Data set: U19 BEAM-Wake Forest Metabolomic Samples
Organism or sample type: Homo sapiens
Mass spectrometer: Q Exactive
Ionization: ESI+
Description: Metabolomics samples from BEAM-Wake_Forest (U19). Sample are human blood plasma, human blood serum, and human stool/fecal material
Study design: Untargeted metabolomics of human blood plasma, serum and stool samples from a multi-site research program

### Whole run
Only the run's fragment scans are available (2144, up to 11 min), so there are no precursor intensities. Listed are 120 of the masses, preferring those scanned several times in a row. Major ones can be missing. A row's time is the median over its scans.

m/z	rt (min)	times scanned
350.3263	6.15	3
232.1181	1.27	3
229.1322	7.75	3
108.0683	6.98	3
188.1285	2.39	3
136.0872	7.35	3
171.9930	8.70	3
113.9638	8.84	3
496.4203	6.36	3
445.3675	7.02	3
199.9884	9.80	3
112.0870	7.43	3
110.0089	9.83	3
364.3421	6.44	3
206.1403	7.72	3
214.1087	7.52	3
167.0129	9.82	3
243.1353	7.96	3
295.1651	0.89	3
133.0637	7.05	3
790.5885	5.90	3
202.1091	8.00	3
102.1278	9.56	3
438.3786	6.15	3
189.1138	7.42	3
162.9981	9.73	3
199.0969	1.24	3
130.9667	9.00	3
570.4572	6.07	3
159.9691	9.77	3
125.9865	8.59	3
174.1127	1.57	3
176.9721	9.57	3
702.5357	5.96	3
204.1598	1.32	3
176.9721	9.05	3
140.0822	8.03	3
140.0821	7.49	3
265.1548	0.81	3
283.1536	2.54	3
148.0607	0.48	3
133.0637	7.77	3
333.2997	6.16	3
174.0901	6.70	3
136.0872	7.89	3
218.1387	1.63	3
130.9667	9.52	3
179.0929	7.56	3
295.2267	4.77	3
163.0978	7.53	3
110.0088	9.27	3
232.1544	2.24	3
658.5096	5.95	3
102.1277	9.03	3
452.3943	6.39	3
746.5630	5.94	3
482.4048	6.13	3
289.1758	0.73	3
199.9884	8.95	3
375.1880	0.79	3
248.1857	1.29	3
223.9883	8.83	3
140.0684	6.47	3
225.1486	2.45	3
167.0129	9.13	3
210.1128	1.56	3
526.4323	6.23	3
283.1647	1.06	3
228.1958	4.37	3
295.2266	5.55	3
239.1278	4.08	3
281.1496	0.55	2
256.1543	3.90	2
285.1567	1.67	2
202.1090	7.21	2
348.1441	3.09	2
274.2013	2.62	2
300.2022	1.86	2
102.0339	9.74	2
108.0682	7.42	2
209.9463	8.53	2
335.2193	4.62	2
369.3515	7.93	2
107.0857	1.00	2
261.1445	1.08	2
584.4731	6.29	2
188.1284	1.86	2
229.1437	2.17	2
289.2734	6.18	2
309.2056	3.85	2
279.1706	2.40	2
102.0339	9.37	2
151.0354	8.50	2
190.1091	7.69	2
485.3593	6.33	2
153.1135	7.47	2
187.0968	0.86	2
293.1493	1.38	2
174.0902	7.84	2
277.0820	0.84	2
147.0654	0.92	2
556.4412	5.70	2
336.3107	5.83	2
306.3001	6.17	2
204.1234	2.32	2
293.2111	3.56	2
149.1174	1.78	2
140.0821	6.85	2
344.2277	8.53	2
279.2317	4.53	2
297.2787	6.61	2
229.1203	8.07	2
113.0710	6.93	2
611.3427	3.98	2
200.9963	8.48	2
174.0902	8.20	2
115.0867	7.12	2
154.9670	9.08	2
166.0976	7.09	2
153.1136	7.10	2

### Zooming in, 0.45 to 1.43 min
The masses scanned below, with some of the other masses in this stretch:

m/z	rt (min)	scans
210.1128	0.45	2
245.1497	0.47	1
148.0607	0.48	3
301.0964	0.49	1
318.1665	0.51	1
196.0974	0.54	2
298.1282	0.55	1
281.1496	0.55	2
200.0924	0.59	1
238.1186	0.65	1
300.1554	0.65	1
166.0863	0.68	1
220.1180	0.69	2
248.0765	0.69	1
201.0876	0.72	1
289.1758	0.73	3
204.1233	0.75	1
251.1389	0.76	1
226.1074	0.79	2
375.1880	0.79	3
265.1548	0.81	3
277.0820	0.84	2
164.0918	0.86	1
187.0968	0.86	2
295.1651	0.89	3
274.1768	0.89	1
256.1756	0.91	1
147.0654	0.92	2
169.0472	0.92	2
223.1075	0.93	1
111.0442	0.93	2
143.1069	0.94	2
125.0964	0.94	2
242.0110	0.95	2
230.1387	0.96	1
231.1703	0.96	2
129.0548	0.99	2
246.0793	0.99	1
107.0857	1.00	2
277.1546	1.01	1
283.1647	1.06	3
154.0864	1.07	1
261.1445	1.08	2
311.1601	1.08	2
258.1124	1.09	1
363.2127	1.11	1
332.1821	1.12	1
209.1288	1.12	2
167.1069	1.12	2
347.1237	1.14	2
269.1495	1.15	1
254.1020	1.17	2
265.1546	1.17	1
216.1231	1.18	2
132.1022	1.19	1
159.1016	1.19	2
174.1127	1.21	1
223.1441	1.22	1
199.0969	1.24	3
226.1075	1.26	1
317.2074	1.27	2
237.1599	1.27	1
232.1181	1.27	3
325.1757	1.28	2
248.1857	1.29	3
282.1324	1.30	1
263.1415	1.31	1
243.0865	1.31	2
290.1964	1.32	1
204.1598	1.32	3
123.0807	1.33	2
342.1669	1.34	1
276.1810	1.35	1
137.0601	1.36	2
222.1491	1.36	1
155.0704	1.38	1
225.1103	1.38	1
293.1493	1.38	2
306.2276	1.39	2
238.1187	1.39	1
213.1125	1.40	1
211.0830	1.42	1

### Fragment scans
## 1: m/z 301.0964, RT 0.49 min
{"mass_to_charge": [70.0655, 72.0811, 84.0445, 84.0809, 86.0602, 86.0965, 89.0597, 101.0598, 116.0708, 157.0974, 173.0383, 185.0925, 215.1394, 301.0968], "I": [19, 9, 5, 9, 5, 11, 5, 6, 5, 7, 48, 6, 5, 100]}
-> Candidate ion formulas, none certain: C11H17N4O4S+, score 0.57. If right, neutral C11H16N4O4S, [M+H]+. Assuming C11H17N4O4S+: assigned product ions: 185.0925 C8H13N2O3+, 173.0383 C6H9N2O2S+, 157.0974 C7H13N2O2+, 116.0708 C5H10NO2+, 101.0598 C5H9O2+, 89.0597 C4H9O2+, 86.0965 C5H12N+, 86.0602 C4H8NO+, 84.0809 C5H10N+, 84.0445 C4H6NO+, 72.0811 C4H10N+, 70.0655 C4H8N+.

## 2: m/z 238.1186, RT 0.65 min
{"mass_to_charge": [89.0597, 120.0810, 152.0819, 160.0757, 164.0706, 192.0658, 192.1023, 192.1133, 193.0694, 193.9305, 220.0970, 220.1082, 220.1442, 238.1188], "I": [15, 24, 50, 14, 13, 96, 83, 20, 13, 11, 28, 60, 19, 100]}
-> The ion is C11H16N3O3+.
Assigned peaks:
  120.0810 = C8H10N+
  152.0819 = C7H10N3O+ (loss of C4H6O2)
  160.0757 = C10H10NO+ (loss of CH6N2O2)
  164.0706 = C9H10NO2+ (loss of C2H6N2O)
  192.0658 = C10H10NO3+ (loss of CH6N2)
  192.1133 = C10H14N3O+ (loss of CH2O2)
  220.1082 = C11H14N3O2+ (loss of H2O)
  238.1188 = C11H16N3O3+ precursor

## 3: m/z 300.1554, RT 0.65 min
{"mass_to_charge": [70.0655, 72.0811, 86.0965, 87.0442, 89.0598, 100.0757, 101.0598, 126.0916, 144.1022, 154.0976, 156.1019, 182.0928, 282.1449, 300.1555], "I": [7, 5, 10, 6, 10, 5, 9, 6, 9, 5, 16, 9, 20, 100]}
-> Ion formula probably C13H22N3O5+.
Assigned peaks:
  70.0655 = C4H8N+
  72.0811 = C4H10N+
  86.0965 = C5H12N+
  87.0442 = C4H7O2+
  89.0598 = C4H9O2+
  100.0757 = C5H10NO+
  101.0598 = C5H9O2+
  126.0916 = C7H12NO+
  144.1022 = C7H14NO2+
  154.0976 = C7H12N3O+
  156.1019 = C8H14NO2+
  182.0928 = C8H12N3O2+
  282.1449 = C13H20N3O4+ (loss of H2O)
  300.1555 = C13H22N3O5+ precursor

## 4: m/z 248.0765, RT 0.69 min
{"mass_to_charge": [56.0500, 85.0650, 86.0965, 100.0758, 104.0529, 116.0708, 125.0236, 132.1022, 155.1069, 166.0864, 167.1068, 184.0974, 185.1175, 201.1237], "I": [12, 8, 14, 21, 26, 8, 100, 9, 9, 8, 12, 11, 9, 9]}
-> Candidate ion formulas, none certain: C9H14NO7+, score 0.64. If right, neutral C9H13NO7, [M+H]+. Assuming C9H14NO7+: peaks explained: 132.1022 C6H14NO2+, 125.0236 C6H5O3+, 116.0708 C5H10NO2+, 100.0758 C5H10NO+, 86.0965 C5H12N+, 85.0650 C5H9O+, 56.0500 C3H6N+.

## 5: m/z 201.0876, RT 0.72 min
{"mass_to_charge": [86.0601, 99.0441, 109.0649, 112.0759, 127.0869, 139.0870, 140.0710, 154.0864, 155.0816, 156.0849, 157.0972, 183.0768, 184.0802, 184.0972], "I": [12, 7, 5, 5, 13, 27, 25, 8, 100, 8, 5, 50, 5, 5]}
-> Likely formula C8H12N2O4 ([M+H]+, ion C8H13N2O4+).
Assigned peaks:
  86.0601 = C4H8NO+
  99.0441 = C5H7O2+
  109.0649 = C7H9O+ (loss of CH4N2O3)
  112.0759 = C6H10NO+ (loss of C2H3NO3)
  127.0869 = C6H11N2O+ (loss of C2H2O3)
  139.0870 = C7H11N2O+ (loss of CH2O3)
  140.0710 = C7H10NO2+ (loss of CH3NO2)
  155.0816 = C7H11N2O2+ (loss of CH2O2)
  157.0972 = C7H13N2O2+ (loss of CO2)
  183.0768 = C8H11N2O3+ (loss of H2O)

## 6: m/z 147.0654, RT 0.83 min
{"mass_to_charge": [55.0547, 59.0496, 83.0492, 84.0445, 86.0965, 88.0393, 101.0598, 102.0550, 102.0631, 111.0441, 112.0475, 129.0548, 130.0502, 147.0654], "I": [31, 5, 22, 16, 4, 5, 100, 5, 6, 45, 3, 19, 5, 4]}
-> [M+H]+, C6H10O4, O=C(O)CCCCC(=O)O, adipic acid [level 2]. (Lipids and lipid-like molecules > Fatty Acyls).
Assigned peaks:
  55.0547 = C4H7+ (loss of C2H4O4)
  59.0496 = C3H7O+ (loss of C3H4O3)
  83.0492 = C5H7O+ (loss of CH2O2 + H2O)
  101.0598 = C5H9O2+ (loss of CH2O2)
  111.0441 = C6H7O2+ (loss of 2 H2O)
  129.0548 = C6H9O3+ (loss of H2O)
  147.0654 = C6H11O4+ precursor

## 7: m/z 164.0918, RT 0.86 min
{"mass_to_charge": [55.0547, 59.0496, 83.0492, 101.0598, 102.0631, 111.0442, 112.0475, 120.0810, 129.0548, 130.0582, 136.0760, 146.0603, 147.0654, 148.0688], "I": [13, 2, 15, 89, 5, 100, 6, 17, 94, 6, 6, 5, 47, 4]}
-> Appears at about the same time as scan 6, and together they fit one molecule, C6H10O4, as [M+H]+ there and [M+NH4]+ here. That would make the ion C6H14NO4+.
Assigned peaks:
  55.0547 = C4H7+
  83.0492 = C5H7O+
  101.0598 = C5H9O2+ (loss of CH5NO2)
  111.0442 = C6H7O2+ (loss of 2 H2O + NH3)
  129.0548 = C6H9O3+ (loss of H2O + NH3)
  147.0654 = C6H11O4+ (loss of NH3)

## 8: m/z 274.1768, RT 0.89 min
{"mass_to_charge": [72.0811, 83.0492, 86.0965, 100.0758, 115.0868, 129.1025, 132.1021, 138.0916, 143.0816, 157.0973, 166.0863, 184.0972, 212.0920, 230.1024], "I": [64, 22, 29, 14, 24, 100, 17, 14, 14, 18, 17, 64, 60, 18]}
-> Likely formula C12H23N3O4 ([M+H]+, ion C12H24N3O4+). This scan alone may not settle the call.
Assigned peaks:
  72.0811 = C4H10N+
  83.0492 = C5H7O+
  86.0965 = C5H12N+
  100.0758 = C5H10NO+
  115.0868 = C5H11N2O+
  129.1025 = C6H13N2O+
  132.1021 = C6H14NO2+
  138.0916 = C8H12NO+
  143.0816 = C6H11N2O2+
  157.0973 = C7H13N2O2+
  166.0863 = C9H12NO2+
  184.0972 = C9H14NO3+ (loss of C3H10N2O)

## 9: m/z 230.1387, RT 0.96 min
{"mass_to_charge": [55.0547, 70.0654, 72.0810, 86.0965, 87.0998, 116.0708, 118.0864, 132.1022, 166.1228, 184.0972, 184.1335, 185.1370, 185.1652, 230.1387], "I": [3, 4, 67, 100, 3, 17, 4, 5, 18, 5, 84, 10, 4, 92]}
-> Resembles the [M+H]+ spectrum of a known compound (CCCC(NC(=O)CC)C(=O)O, m/z 174.1125); the precursor differs by +C3H4O. That gives C11H19NO4 ([M+H]+). The link is tentative.
Assigned peaks:
  55.0547 = C4H7+
  72.0810 = C4H10N+
  86.0965 = C5H12N+
  116.0708 = C5H10NO2+
  118.0864 = C5H12NO2+
  132.1022 = C6H14NO2+ (loss of C5H6O2)
  184.1335 = C10H18NO2+ (loss of CH2O2)
  230.1387 = C11H20NO4+ precursor

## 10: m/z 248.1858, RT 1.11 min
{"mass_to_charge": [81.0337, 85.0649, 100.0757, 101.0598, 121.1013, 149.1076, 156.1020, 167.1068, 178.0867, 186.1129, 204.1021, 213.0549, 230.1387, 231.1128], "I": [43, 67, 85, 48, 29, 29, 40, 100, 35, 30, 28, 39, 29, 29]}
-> The ion is C12H26NO4+.
Assigned peaks:
  81.0337 = C5H5O+
  85.0649 = C5H9O+
  101.0598 = C5H9O2+
  121.1013 = C9H13+
  167.1068 = C10H15O2+
  186.1129 = C9H16NO3+

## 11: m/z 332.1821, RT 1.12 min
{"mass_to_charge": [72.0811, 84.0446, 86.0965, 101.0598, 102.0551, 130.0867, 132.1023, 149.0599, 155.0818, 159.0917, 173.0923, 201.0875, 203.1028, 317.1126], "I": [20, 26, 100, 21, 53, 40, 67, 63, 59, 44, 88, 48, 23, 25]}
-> Likely formula C14H25N3O6 ([M+H]+, ion C14H26N3O6+).
Assigned peaks:
  72.0811 = C4H10N+
  84.0446 = C4H6NO+
  86.0965 = C5H12N+
  101.0598 = C5H9O2+
  102.0551 = C4H8NO2+
  130.0867 = C6H12NO2+
  132.1023 = C6H14NO2+
  149.0599 = C9H9O2+
  155.0818 = C7H11N2O2+
  159.0917 = C10H11N2+
  173.0923 = C7H13N2O3+
  201.0875 = C8H13N2O4+
  203.1028 = C8H15N2O4+

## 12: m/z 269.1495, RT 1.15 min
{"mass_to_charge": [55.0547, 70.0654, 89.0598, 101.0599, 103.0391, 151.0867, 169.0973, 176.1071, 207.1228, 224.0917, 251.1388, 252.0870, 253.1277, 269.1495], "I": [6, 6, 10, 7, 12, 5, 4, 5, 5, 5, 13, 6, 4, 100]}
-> The ion is C13H21N2O4+.
Assigned peaks:
  55.0547 = C4H7+
  70.0654 = C4H8N+
  89.0598 = C4H9O2+
  101.0599 = C5H9O2+
  103.0391 = C4H7O3+
  151.0867 = C8H11N2O+
  169.0973 = C8H13N2O2+
  176.1071 = C11H14NO+ (loss of C2H7NO3)
  224.0917 = C11H14NO4+ (loss of C2H7N)
  251.1388 = C13H19N2O3+ (loss of H2O)
  269.1495 = C13H21N2O4+ precursor

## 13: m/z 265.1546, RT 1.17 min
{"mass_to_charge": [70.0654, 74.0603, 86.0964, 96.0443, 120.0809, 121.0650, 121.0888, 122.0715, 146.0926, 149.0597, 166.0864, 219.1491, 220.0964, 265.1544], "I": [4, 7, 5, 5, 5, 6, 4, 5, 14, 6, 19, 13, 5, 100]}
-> The ion is C14H21N2O3+.
Assigned peaks:
  70.0654 = C4H8N+
  74.0603 = C3H8NO+
  86.0964 = C5H12N+
  96.0443 = C5H6NO+
  120.0809 = C8H10N+
  121.0650 = C8H9O+
  121.0888 = C8H11N+•
  149.0597 = C9H9O2+
  166.0864 = C9H12NO2+ (loss of C5H9NO)
  219.1491 = C13H19N2O+ (loss of CH2O2)
  220.0964 = C12H14NO3+ (loss of C2H7N)
  265.1544 = C14H21N2O3+ precursor

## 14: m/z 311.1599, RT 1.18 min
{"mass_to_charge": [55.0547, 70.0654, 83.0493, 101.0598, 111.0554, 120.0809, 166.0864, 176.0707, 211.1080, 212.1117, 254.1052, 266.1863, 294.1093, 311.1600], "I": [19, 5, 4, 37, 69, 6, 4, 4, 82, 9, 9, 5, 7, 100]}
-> Ion formula probably C15H23N2O5+. Another ion of the same compound would help confirm this.
Assigned peaks:
  55.0547 = C4H7+
  70.0654 = C4H8N+
  83.0493 = C5H7O+
  101.0598 = C5H9O2+
  111.0554 = C5H7N2O+
  120.0809 = C8H10N+
  166.0864 = C9H12NO2+
  176.0707 = C10H10NO2+
  211.1080 = C10H15N2O3+
  311.1600 = C15H23N2O5+ precursor

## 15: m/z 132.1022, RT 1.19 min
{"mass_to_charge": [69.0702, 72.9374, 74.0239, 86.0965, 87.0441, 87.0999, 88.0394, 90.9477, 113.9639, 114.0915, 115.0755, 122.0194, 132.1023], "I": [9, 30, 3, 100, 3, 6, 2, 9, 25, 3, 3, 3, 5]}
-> Likely formula C6H13NO2 ([M+H]+, ion C6H14NO2+).
Possible structures for C6H13NO2 [M+H]+ (probability):
  0.23 Leucine, CC(C)CC(N)C(=O)O
  0.12 Isoleucine, CCC(C)C(N)C(=O)O
  0.05 Norleucine, CCCCC(N)C(=O)O
  0.60 other
Assigned peaks:
  69.0702 = C5H9+ (loss of CH5NO2)
  86.0965 = C5H12N+ (loss of CH2O2)
  132.1023 = C6H14NO2+ precursor

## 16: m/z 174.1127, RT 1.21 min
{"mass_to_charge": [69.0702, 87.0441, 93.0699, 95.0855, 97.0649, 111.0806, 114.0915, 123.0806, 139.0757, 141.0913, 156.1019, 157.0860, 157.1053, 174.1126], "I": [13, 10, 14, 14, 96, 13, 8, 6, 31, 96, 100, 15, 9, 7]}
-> The ion is C8H16NO3+.
Assigned peaks:
  69.0702 = C5H9+
  87.0441 = C4H7O2+ (loss of C4H9NO)
  93.0699 = C7H9+
  95.0855 = C7H11+ (loss of CH5NO3)
  97.0649 = C6H9O+ (loss of C2H7NO2)
  111.0806 = C7H11O+ (loss of CH5NO2)
  114.0915 = C6H12NO+ (loss of C2H4O2)
  139.0757 = C8H11O2+ (loss of H2O + NH3)
  156.1019 = C8H14NO2+ (loss of H2O)
  157.0860 = C8H13O3+ (loss of NH3)
  174.1126 = C8H16NO3+ precursor

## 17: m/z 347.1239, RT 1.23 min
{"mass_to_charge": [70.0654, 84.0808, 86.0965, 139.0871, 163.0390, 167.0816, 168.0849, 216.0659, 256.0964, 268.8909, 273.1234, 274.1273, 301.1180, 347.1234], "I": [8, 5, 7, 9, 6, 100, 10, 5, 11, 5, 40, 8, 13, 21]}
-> Likely formula C17H18N2O6 ([M+H]+, ion C17H19N2O6+).
Assigned peaks:
  70.0654 = C4H8N+
  84.0808 = C5H10N+
  86.0965 = C5H12N+
  139.0871 = C7H11N2O+
  163.0390 = C9H7O3+
  167.0816 = C8H11N2O2+
  216.0659 = C12H10NO3+
  256.0964 = C15H14NO3+ (loss of C2H5NO3)
  273.1234 = C15H17N2O3+ (loss of C2H2O3)
  301.1180 = C16H17N2O4+ (loss of CH2O2)
  347.1234 = C17H19N2O6+ precursor

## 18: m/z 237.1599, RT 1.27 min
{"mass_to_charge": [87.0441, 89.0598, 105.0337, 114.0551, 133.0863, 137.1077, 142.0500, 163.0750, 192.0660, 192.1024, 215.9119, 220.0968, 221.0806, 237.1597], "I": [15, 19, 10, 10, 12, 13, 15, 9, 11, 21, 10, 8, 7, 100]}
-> Ion formula probably C13H21N2O2+.
Assigned peaks:
  87.0441 = C4H7O2+
  105.0337 = C7H5O+
  114.0551 = C5H8NO2+
  137.1077 = C8H13N2+
  163.0750 = C10H11O2+ (loss of C3H10N2)
  192.1024 = C11H14NO2+ (loss of C2H7N)
  237.1597 = C13H21N2O2+ precursor

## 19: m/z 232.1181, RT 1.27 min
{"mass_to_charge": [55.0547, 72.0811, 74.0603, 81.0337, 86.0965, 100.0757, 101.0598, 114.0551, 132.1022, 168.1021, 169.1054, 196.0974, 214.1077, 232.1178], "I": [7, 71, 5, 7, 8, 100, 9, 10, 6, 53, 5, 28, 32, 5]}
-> Likely formula C10H17NO5 ([M+H]+, ion C10H18NO5+).
Possible structures for C10H17NO5 [M+H]+ (probability):
  0.13 CC(CC(=O)O)C(=O)NC(C(=O)O)C(C)C (in silico)
  0.05 CC(CC(=O)NC(C(=O)O)C(C)C)C(=O)O (in silico)
  0.82 other
Assigned peaks:
  55.0547 = C4H7+
  72.0811 = C4H10N+
  74.0603 = C3H8NO+
  81.0337 = C5H5O+
  86.0965 = C5H12N+
  100.0757 = C5H10NO+
  101.0598 = C5H9O2+
  114.0551 = C5H8NO2+
  132.1022 = C6H14NO2+
  168.1021 = C9H14NO2+ (loss of CH2O2 + H2O)
  196.0974 = C10H14NO3+ (loss of 2 H2O)
  214.1077 = C10H16NO4+ (loss of H2O)
  232.1178 = C10H18NO5+ precursor

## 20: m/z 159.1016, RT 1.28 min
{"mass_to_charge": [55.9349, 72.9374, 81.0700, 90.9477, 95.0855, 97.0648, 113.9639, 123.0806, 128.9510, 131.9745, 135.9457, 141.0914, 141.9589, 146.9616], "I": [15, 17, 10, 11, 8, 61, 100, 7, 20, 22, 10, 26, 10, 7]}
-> Likely formula C8H14O3 ([M+H]+, ion C8H15O3+). Some main peaks are unassigned, so the spectrum may be mixed.

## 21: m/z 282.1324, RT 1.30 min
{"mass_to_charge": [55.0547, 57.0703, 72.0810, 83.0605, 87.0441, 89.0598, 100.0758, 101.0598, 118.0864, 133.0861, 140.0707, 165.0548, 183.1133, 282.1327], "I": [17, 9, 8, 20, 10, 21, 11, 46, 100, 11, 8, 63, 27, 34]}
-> Likely formula C14H19NO5 ([M+H]+, ion C14H20NO5+).
Assigned peaks:
  55.0547 = C4H7+
  57.0703 = C4H9+
  72.0810 = C4H10N+
  87.0441 = C4H7O2+
  89.0598 = C4H9O2+
  100.0758 = C5H10NO+
  101.0598 = C5H9O2+
  118.0864 = C5H12NO2+
  133.0861 = C6H13O3+
  140.0707 = C7H10NO2+
  165.0548 = C9H9O3+
  282.1327 = C14H20NO5+ precursor

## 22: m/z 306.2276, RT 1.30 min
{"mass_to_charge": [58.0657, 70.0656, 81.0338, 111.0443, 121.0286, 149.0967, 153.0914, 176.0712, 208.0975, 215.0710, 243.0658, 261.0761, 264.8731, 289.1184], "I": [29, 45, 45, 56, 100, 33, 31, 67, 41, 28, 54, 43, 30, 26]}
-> Ion formula probably C15H32NO5+. Another ion of the same compound would help confirm this.
Assigned peaks:
  58.0657 = C3H8N+
  70.0656 = C4H8N+
  81.0338 = C5H5O+
  111.0443 = C6H7O2+
  121.0286 = C7H5O2+
  149.0967 = C10H13O+
  153.0914 = C9H13O2+

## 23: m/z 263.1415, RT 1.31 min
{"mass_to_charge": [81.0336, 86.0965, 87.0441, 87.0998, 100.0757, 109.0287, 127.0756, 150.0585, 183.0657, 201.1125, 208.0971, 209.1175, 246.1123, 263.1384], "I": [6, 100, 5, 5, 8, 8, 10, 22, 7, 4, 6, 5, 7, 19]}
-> Tentatively Leu-met, CSCCC(NC(=O)C(N)CC(C)C)C(=O)O or a related isomer (C11H22N2O3S, [M+H]+). Likely class: Carboxylic acids and derivatives. This scan alone may not settle the call.
Assigned peaks:
  81.0336 = C5H5O+
  86.0965 = C5H12N+
  87.0441 = C4H7O2+
  100.0757 = C5H10NO+
  109.0287 = C6H5O2+
  127.0756 = C7H11O2+
  150.0585 = C5H12NO2S+

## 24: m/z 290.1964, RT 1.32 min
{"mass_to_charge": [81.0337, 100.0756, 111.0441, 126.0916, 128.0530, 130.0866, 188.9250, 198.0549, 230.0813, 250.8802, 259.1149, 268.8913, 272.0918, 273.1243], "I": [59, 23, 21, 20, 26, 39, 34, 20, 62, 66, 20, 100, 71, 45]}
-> Ion formula probably C14H28NO5+. This scan alone may not settle the call.

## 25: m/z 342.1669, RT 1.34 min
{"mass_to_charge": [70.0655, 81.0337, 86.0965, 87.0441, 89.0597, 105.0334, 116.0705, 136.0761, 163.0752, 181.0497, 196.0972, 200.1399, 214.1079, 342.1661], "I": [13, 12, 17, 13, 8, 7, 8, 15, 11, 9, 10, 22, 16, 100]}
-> Low-mass fragments fit 136.0761 C8H10NO+, 116.0705 C5H10NO2+, 89.0597 C4H9O2+, 87.0441 C4H7O2+, 86.0965 C5H12N+, 81.0337 C5H5O+, 70.0655 C4H8N+. Possible markers: 136.0761 (tyrosine immonium), 89.0597 (polyethylene glycol unit), 86.0965 (leucine or isoleucine immonium).

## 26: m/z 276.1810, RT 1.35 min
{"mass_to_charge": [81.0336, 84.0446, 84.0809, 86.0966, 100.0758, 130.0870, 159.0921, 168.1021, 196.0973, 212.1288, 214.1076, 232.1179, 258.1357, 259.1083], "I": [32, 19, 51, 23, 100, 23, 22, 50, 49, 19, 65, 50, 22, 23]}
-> Ion formula probably C13H26NO5+. This scan alone may not settle the call.
Assigned peaks:
  81.0336 = C5H5O+
  84.0446 = C4H6NO+
  84.0809 = C5H10N+
  86.0966 = C5H12N+
  100.0758 = C5H10NO+
  130.0870 = C6H12NO2+
  196.0973 = C10H14NO3+
  212.1288 = C11H18NO3+
  214.1076 = C10H16NO4+
  232.1179 = C10H18NO5+ (loss of C3H8)

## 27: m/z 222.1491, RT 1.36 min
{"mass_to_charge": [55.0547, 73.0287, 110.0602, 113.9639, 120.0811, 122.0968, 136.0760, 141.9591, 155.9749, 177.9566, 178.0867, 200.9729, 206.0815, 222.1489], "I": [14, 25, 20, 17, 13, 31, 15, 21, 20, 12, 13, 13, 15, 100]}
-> Ion formula probably C13H20NO2+.

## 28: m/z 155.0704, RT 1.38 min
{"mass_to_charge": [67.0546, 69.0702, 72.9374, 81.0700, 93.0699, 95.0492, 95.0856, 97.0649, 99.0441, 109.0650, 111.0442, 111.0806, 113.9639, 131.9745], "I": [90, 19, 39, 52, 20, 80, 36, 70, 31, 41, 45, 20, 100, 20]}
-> The ion is C8H11O3+.
Assigned peaks:
  67.0546 = C5H7+ (loss of C3H4O3)
  69.0702 = C5H9+ (loss of C3H2O3)
  81.0700 = C6H9+ (loss of C2H2O3)
  93.0699 = C7H9+ (loss of CH2O3)
  95.0492 = C6H7O+ (loss of C2H4O2)
  97.0649 = C6H9O+ (loss of C2H2O2)
  99.0441 = C5H7O2+ (loss of C3H4O)
  109.0650 = C7H9O+ (loss of CH2O2)
  111.0442 = C6H7O2+ (loss of C2H4O)
  111.0806 = C7H11O+ (loss of CO2)

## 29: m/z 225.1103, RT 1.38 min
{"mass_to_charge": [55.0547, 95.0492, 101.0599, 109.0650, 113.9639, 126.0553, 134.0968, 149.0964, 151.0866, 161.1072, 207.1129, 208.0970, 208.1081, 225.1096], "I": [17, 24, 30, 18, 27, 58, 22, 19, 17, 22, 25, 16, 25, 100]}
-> The ion is C10H18NaO4+. This scan alone may not settle the call.

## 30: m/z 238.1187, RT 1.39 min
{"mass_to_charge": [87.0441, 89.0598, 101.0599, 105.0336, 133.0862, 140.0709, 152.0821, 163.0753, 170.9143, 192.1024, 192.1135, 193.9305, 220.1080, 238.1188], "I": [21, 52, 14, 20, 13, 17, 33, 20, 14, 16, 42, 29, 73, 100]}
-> Likely formula C11H15N3O3 ([M+H]+, ion C11H16N3O3+).
Assigned peaks:
  87.0441 = C4H7O2+
  101.0599 = C5H9O2+
  105.0336 = C7H5O+
  140.0709 = C7H10NO2+ (loss of C4H6N2O)
  152.0821 = C7H10N3O+ (loss of C4H6O2)
  163.0753 = C10H11O2+ (loss of CH5N3O)
  192.1135 = C10H14N3O+ (loss of CH2O2)
  220.1080 = C11H14N3O2+ (loss of H2O)
  238.1188 = C11H16N3O3+ precursor

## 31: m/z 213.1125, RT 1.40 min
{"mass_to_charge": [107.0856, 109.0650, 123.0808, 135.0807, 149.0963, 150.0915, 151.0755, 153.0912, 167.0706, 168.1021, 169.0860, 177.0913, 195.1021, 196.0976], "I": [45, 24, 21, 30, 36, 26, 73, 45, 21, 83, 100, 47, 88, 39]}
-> Losses from the precursor: H2O to 195.1021, 2 H2O to 177.0913, C2H4O2 to 153.0912, CH2O2 + H2O to 149.0963. Low-mass fragments fit 167.0706 C9H11O3+, 153.0912 C9H13O2+, 150.0915 C9H12NO+, 149.0963 C10H13O+, 135.0807 C9H11O+, 123.0808 C8H11O+, 109.0650 C7H9O+, 107.0856 C8H11+.

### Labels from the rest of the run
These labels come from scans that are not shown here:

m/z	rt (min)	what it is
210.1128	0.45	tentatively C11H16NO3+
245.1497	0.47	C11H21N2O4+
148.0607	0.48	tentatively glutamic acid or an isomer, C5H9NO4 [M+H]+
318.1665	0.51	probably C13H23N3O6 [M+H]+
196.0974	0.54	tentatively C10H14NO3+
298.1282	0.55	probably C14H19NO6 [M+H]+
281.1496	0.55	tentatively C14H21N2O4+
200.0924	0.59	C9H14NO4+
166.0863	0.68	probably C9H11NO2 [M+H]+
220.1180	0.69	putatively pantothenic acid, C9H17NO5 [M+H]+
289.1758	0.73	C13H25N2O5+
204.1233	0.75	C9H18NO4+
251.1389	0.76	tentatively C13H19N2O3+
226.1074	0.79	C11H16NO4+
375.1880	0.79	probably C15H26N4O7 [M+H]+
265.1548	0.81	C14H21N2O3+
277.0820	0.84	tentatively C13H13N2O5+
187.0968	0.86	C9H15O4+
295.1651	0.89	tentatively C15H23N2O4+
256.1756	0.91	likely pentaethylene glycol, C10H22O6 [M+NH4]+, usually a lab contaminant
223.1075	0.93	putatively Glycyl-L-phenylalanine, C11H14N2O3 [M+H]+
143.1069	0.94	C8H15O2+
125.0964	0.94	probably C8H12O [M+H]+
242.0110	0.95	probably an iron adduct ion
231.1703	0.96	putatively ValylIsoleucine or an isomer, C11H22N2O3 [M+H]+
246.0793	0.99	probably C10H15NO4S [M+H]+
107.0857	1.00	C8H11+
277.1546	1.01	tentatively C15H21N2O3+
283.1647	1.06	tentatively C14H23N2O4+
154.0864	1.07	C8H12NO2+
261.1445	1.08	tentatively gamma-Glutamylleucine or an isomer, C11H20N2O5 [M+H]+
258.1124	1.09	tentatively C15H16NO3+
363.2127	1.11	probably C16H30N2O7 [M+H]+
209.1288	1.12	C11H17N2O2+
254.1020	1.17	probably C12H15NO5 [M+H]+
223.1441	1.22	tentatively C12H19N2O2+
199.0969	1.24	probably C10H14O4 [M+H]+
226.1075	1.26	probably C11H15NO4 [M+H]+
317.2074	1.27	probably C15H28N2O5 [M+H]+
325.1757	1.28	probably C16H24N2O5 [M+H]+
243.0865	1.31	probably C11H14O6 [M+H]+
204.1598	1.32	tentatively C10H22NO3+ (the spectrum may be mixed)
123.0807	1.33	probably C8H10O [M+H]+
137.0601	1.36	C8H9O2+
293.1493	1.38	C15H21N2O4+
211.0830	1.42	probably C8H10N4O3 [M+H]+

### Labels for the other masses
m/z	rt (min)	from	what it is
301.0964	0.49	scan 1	no label
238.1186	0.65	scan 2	C11H16N3O3+
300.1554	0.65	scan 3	tentatively C13H22N3O5+
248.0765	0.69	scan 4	no label
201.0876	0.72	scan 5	probably C8H12N2O4 [M+H]+
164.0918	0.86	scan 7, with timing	probably [M+NH4]+ of the molecule that gives 147.0654 (putatively adipic acid)
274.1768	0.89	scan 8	probably C12H23N3O4 [M+H]+
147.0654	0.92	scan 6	putatively adipic acid, C6H10O4 [M+H]+
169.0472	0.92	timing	probably [M+Na]+ of the molecule that gives 147.0654 (putatively adipic acid)
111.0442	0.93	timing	probably [M+H-2H2O]+ of the molecule that gives 147.0654 (putatively adipic acid)
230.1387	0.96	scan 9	probably C11H19NO4 [M+H]+
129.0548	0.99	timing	probably [M+H-H2O]+ of the molecule that gives 147.0654 (putatively adipic acid)
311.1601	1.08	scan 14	tentatively C15H23N2O5+
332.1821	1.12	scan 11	probably C14H25N3O6 [M+H]+
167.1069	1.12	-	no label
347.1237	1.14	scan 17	probably C17H18N2O6 [M+H]+
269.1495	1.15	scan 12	C13H21N2O4+
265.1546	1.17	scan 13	C14H21N2O3+
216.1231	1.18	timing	probably [M+NH4]+ of the molecule that gives 199.0969 (C10H14O4)
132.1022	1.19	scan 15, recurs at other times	probably C6H13NO2 [M+H]+ (perhaps background, or a peak's tail)
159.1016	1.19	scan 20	probably C8H14O3 [M+H]+ (the spectrum may be mixed)
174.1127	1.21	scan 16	C8H16NO3+
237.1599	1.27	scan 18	tentatively C13H21N2O2+
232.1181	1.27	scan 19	probably C10H17NO5 [M+H]+
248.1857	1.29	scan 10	C12H26NO4+
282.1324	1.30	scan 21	probably C14H19NO5 [M+H]+
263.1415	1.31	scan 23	tentatively Leu-met or an isomer, C11H22N2O3S [M+H]+
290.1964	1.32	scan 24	tentatively C14H28NO5+
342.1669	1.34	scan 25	no label
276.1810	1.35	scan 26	tentatively C13H26NO5+
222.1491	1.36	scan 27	tentatively C13H20NO2+
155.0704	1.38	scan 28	C8H11O3+
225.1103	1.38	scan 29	probably C10H18NaO4+
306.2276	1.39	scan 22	tentatively C15H32NO5+
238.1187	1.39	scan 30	probably C11H15N3O3 [M+H]+
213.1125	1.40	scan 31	no label

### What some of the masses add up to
- At 0.92 min, 5 masses probably come from one molecule, putatively adipic acid (C6H10O4): 147.0654 [M+H]+, 169.0472 [M+Na]+, 164.0918 [M+NH4]+, 129.0548 [M+H-H2O]+ and 111.0442 [M+H-2H2O]+.
- At 1.24 min, 2 masses probably come from one molecule, C10H14O4: 199.0969 [M+H]+ and 216.1231 [M+NH4]+.